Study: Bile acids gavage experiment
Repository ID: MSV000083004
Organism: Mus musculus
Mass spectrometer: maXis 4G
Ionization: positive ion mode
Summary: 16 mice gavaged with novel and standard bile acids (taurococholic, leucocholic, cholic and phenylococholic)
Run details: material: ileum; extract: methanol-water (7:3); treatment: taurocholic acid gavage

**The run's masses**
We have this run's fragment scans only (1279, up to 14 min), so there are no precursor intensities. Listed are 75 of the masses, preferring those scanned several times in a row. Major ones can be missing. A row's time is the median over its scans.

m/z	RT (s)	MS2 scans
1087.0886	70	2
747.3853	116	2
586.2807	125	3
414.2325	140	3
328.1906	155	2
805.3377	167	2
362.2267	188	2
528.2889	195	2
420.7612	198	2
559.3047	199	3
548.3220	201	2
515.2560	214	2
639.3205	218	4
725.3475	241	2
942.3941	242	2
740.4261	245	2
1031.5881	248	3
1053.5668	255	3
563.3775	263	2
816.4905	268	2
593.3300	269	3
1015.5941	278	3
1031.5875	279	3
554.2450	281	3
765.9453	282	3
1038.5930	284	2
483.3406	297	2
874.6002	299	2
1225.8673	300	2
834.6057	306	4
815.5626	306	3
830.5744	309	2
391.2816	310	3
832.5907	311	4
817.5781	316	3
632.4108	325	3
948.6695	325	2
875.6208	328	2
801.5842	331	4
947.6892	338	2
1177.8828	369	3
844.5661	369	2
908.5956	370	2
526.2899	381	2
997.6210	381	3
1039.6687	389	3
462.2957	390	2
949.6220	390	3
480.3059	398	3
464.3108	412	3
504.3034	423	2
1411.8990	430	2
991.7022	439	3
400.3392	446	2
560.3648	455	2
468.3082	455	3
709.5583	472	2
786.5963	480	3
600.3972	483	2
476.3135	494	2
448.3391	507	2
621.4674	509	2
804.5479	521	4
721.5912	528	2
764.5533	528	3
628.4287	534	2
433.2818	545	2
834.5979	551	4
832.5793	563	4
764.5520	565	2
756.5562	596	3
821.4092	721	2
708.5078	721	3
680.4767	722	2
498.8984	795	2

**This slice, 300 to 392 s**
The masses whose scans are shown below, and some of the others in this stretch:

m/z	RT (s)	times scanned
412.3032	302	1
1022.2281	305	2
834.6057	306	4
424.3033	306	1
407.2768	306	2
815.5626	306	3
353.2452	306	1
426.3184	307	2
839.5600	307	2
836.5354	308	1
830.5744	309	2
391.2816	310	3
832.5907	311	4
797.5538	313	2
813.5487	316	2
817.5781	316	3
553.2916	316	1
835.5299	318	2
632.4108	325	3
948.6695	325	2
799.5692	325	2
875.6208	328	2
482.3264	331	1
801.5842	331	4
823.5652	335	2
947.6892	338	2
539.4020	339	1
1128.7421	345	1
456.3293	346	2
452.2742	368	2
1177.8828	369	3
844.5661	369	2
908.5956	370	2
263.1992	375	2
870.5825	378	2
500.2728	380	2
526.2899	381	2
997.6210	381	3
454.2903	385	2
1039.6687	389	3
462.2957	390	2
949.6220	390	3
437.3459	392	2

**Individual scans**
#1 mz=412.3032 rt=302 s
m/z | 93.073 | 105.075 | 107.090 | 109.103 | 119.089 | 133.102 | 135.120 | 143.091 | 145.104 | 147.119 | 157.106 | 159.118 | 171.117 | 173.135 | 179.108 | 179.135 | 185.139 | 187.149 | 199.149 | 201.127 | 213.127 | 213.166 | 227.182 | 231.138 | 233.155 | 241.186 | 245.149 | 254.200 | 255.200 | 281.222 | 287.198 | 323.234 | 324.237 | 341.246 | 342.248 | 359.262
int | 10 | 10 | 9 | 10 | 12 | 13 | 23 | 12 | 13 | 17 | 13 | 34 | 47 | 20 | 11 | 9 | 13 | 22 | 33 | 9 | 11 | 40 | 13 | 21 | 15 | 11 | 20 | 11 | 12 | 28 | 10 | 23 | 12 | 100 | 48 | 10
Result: Best ion formula, uncertain: C23H42NO5+. Much of the strong signal is not assigned to this ion.

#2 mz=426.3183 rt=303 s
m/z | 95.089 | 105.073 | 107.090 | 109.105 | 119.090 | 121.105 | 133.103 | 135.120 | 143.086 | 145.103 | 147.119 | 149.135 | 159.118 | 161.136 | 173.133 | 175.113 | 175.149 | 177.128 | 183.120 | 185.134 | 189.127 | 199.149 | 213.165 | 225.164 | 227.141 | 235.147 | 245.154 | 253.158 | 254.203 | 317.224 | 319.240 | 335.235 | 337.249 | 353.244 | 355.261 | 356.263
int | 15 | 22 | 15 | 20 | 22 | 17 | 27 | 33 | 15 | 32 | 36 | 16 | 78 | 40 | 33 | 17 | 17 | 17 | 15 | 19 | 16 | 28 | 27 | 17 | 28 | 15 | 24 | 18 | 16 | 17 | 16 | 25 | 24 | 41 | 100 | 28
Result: Ion formula C24H44NO5+; adduct and structure open. A better scan would help confirm this. Much of the strong signal is not assigned to this ion.

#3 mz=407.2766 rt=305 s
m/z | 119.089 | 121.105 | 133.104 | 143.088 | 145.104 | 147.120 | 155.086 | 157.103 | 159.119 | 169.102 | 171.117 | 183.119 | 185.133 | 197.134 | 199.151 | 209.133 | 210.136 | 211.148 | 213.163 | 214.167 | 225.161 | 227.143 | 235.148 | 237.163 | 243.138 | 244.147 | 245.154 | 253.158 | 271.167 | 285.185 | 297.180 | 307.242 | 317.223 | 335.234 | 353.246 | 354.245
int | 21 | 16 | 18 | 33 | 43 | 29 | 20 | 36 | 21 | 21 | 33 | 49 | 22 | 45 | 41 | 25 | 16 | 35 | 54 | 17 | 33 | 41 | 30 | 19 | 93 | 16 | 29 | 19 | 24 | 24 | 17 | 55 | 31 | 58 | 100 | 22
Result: Ion formula C24H39O5+; adduct and structure open. A better scan would help confirm this. Much of the strong signal is not assigned to this ion.

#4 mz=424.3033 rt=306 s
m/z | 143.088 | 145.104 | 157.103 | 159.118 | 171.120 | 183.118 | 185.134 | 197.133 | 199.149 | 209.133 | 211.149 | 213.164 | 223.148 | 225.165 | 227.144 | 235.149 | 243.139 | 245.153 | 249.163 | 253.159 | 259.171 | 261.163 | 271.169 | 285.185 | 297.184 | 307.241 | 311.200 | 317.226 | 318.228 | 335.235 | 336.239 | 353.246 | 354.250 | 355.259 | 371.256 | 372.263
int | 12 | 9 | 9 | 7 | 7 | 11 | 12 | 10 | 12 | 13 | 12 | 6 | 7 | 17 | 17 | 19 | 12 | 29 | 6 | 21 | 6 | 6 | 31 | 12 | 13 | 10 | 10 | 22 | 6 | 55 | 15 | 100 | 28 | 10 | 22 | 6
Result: Ion formula C24H42NO5+; adduct and structure open.

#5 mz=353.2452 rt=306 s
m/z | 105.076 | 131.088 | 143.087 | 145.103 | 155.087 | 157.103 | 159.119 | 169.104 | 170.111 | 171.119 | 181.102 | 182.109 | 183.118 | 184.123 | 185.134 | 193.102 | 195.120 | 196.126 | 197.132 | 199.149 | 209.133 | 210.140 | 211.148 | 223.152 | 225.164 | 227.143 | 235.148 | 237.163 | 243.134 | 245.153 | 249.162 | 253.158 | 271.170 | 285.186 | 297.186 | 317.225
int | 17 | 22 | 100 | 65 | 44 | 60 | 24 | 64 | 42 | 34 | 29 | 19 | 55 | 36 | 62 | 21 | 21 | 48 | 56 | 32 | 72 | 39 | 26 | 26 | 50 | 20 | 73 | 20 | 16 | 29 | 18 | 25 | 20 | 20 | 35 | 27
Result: Ion formula C24H33O2+; adduct and structure open. A better scan would help confirm this.

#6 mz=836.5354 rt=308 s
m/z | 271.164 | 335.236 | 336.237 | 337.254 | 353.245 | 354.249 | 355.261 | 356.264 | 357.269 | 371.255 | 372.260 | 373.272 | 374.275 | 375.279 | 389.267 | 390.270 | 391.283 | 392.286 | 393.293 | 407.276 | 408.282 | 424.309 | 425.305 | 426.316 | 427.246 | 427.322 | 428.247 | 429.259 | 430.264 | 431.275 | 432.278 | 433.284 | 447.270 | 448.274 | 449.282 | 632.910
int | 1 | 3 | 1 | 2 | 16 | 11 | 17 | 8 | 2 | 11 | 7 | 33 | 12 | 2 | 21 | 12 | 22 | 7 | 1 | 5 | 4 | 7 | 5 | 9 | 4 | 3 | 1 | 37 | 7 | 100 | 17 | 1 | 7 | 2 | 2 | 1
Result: Best ion formula, uncertain: C48H76NaO10+. What was isolated is the M+1 isotope of that ion.

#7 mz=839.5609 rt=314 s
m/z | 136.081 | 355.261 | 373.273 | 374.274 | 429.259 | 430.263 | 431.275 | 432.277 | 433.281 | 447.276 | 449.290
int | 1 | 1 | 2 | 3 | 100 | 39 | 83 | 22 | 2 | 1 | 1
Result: Ion formula C48H80NaO10+; adduct and structure open.
Peak formulas, by exact mass: 429.259: C33H33+; 431.275: C33H35+

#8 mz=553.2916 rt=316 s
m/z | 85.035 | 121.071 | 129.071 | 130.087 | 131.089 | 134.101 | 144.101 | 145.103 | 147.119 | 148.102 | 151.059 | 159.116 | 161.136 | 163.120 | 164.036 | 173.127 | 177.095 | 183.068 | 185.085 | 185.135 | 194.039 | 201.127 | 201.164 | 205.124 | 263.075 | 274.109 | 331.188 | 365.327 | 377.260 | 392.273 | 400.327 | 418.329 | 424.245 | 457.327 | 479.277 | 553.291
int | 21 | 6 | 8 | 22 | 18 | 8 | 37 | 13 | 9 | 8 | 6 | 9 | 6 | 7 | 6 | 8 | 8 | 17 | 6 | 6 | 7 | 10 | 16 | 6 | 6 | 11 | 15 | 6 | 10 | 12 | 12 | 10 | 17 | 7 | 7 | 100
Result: By mass alone: 129.071 C10H9+.

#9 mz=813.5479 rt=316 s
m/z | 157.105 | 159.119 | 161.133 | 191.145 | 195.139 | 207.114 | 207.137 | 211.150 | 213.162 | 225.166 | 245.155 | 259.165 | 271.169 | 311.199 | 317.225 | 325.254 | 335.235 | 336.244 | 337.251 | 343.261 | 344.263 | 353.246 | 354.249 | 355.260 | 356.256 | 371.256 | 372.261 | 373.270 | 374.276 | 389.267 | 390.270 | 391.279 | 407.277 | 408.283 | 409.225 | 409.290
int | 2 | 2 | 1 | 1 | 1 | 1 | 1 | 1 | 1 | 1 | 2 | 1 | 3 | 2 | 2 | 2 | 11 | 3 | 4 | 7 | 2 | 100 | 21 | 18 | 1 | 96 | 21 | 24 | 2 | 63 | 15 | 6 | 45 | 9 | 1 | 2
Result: Ion formula C48H77O10+; adduct and structure open. A better scan would help confirm this.

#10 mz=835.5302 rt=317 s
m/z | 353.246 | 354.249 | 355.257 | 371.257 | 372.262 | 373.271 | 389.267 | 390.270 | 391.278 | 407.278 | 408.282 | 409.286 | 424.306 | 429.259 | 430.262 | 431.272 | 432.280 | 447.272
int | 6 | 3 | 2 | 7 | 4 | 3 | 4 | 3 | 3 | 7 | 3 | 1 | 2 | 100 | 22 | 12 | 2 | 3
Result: Ion formula C48H76NaO10+; adduct and structure open.
Peak formulas, by exact mass: 353.246: C22H34NaO2+; 371.257: C22H36NaO3+; 389.267: C22H38NaO4+; 407.278: C22H40NaO5+; 429.259: C33H33+

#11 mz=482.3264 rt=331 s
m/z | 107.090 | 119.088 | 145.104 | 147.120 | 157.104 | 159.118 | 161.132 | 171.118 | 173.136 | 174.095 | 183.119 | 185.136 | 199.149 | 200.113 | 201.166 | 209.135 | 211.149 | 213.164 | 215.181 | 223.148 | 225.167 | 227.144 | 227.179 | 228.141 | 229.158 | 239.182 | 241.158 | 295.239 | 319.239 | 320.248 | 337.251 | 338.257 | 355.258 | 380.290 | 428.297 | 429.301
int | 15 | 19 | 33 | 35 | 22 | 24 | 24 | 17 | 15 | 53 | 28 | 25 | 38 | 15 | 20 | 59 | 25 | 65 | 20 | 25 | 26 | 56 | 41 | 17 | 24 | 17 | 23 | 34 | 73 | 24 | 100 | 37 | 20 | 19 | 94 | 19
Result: Ion formula C27H48NO4S+; adduct and structure open.
Peak formulas, by exact mass: 145.104: C8H17S+; 147.120: C8H19S+; 161.132: C12H17+; 171.118: C13H15+; 173.136: C10H21S+; 174.095: C8H16NOS+; 185.136: C11H21S+; 199.149: C15H19+; 201.166: C12H25S+; 209.135: C13H21S+; 211.149: C16H19+; 213.164: C16H21+; 223.148: C17H19+; 225.167: C14H25S+; 227.144: C16H19O+; 227.179: C17H23+; 229.158: C16H21O+; 428.297: C27H42NOS+ (loss of 3 H2O)

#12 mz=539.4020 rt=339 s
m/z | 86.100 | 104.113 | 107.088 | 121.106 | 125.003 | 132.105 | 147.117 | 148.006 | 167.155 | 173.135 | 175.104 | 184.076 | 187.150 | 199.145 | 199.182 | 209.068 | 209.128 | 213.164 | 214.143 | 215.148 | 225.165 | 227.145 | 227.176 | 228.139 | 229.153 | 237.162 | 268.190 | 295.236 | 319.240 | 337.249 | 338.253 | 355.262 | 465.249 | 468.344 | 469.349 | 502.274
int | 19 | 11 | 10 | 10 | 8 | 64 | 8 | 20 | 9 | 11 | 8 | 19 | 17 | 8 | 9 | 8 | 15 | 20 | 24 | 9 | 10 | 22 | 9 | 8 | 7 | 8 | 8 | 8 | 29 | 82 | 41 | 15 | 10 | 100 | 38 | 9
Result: Best ion formula, uncertain: C30H55N2O6+. Another ion of the same compound would help confirm this.

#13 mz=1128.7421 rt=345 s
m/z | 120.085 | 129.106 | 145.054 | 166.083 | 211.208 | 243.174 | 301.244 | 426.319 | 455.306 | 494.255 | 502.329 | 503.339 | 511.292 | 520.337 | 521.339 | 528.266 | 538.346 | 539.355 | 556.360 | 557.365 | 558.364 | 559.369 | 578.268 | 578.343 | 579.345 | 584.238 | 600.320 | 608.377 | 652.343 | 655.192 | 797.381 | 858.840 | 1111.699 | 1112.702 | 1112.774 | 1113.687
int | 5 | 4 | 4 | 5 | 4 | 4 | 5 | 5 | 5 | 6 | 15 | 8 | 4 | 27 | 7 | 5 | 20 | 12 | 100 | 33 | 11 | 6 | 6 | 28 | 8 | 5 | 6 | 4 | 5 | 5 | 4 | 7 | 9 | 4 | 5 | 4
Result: Best ion formula, uncertain: C66H102N3O12+. Another ion of the same compound would help confirm this. Much of the strong signal is not assigned to this ion.

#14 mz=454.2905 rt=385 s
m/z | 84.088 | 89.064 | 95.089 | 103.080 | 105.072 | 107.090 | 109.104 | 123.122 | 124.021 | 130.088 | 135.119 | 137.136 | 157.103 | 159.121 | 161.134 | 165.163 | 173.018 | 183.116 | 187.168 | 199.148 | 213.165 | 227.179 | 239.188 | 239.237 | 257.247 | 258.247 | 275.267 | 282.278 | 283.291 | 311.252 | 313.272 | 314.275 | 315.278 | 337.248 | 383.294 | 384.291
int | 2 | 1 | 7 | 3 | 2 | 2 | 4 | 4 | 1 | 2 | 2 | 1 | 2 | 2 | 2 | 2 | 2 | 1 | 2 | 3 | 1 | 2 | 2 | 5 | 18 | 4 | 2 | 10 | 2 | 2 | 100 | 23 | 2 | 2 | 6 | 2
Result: Fragments are those of a lysophosphatidylethanolamine. Mass fits LPE 16:0, C21H44NO7P, as [M+H]+.
Peak formulas, by exact mass: 239.237: C16H31O+; 257.247: C16H33O2+; 383.294: C19H44O5P+ (loss of C2HNO2)

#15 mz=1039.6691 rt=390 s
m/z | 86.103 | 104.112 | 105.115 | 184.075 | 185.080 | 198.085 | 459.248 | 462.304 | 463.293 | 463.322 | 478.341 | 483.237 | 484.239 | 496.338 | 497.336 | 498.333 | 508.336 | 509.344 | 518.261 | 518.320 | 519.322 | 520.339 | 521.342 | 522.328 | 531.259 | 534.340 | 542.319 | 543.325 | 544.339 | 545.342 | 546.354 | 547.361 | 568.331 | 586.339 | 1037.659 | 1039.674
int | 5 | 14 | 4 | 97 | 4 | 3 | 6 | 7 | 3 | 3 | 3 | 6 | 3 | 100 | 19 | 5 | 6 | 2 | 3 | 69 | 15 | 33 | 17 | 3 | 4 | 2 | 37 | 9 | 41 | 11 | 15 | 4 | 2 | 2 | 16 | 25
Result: Ion formula C52H101N2O14P2+; adduct and structure open. Another ion of the same compound would help confirm this.

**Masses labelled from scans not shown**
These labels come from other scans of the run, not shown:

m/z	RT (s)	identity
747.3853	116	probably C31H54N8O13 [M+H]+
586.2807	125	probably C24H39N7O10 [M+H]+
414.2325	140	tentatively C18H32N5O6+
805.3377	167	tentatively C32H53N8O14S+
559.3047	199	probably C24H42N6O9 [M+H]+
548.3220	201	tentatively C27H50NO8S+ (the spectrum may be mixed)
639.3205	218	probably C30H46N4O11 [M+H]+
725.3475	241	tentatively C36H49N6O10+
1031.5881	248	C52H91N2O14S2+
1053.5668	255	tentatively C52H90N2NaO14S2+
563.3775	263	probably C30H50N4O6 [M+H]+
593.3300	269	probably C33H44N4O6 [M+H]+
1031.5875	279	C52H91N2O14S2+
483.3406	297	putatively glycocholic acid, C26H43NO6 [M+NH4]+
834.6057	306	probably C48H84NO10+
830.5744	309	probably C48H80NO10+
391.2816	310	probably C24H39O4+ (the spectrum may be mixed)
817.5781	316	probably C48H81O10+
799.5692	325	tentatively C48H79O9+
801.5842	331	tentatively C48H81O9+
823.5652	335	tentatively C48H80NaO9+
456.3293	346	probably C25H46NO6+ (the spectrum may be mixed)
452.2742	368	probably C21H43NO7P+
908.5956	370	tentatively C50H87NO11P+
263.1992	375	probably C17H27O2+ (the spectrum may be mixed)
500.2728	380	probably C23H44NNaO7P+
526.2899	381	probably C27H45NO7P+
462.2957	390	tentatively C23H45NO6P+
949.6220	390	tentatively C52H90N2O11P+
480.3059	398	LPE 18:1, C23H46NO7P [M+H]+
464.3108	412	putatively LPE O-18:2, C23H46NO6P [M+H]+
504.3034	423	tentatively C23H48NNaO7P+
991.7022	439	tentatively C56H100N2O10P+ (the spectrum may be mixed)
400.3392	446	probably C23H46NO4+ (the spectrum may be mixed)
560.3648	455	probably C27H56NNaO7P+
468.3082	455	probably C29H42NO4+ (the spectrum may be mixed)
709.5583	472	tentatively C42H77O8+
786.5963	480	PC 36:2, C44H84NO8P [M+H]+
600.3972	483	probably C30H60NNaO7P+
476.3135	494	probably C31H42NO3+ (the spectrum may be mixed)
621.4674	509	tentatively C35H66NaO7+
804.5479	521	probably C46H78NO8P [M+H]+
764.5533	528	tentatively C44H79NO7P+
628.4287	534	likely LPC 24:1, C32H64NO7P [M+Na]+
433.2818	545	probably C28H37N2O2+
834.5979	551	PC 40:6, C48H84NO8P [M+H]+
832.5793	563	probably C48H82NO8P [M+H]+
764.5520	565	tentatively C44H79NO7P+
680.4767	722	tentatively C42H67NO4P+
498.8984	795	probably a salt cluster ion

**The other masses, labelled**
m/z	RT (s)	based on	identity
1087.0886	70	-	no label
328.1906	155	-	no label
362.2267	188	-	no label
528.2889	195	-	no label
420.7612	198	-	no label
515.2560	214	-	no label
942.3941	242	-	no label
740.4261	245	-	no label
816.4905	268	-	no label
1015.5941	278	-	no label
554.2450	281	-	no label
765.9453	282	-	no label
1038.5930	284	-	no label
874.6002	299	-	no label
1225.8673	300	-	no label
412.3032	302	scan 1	tentatively C23H42NO5+ (the spectrum may be mixed)
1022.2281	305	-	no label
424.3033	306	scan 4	probably C24H42NO5+
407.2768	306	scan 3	probably C24H39O5+ (the spectrum may be mixed)
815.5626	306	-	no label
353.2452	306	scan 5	probably C24H33O2+
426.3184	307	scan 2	probably C24H44NO5+ (the spectrum may be mixed)
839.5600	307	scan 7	C48H80NaO10+
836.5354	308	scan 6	perhaps an isotope peak of C48H76NaO10+
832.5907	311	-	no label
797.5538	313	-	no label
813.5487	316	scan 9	probably C48H77O10+
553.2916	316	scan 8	no label
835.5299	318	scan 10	C48H76NaO10+
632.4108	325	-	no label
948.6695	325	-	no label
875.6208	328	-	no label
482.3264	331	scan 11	C27H48NO4S+
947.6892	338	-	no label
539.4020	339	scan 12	tentatively C30H55N2O6+
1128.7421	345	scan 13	tentatively C66H102N3O12+ (the spectrum may be mixed)
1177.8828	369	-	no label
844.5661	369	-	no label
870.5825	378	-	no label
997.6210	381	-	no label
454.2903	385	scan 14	LPE 16:0, C21H44NO7P [M+H]+
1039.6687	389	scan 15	probably C52H101N2O14P2+
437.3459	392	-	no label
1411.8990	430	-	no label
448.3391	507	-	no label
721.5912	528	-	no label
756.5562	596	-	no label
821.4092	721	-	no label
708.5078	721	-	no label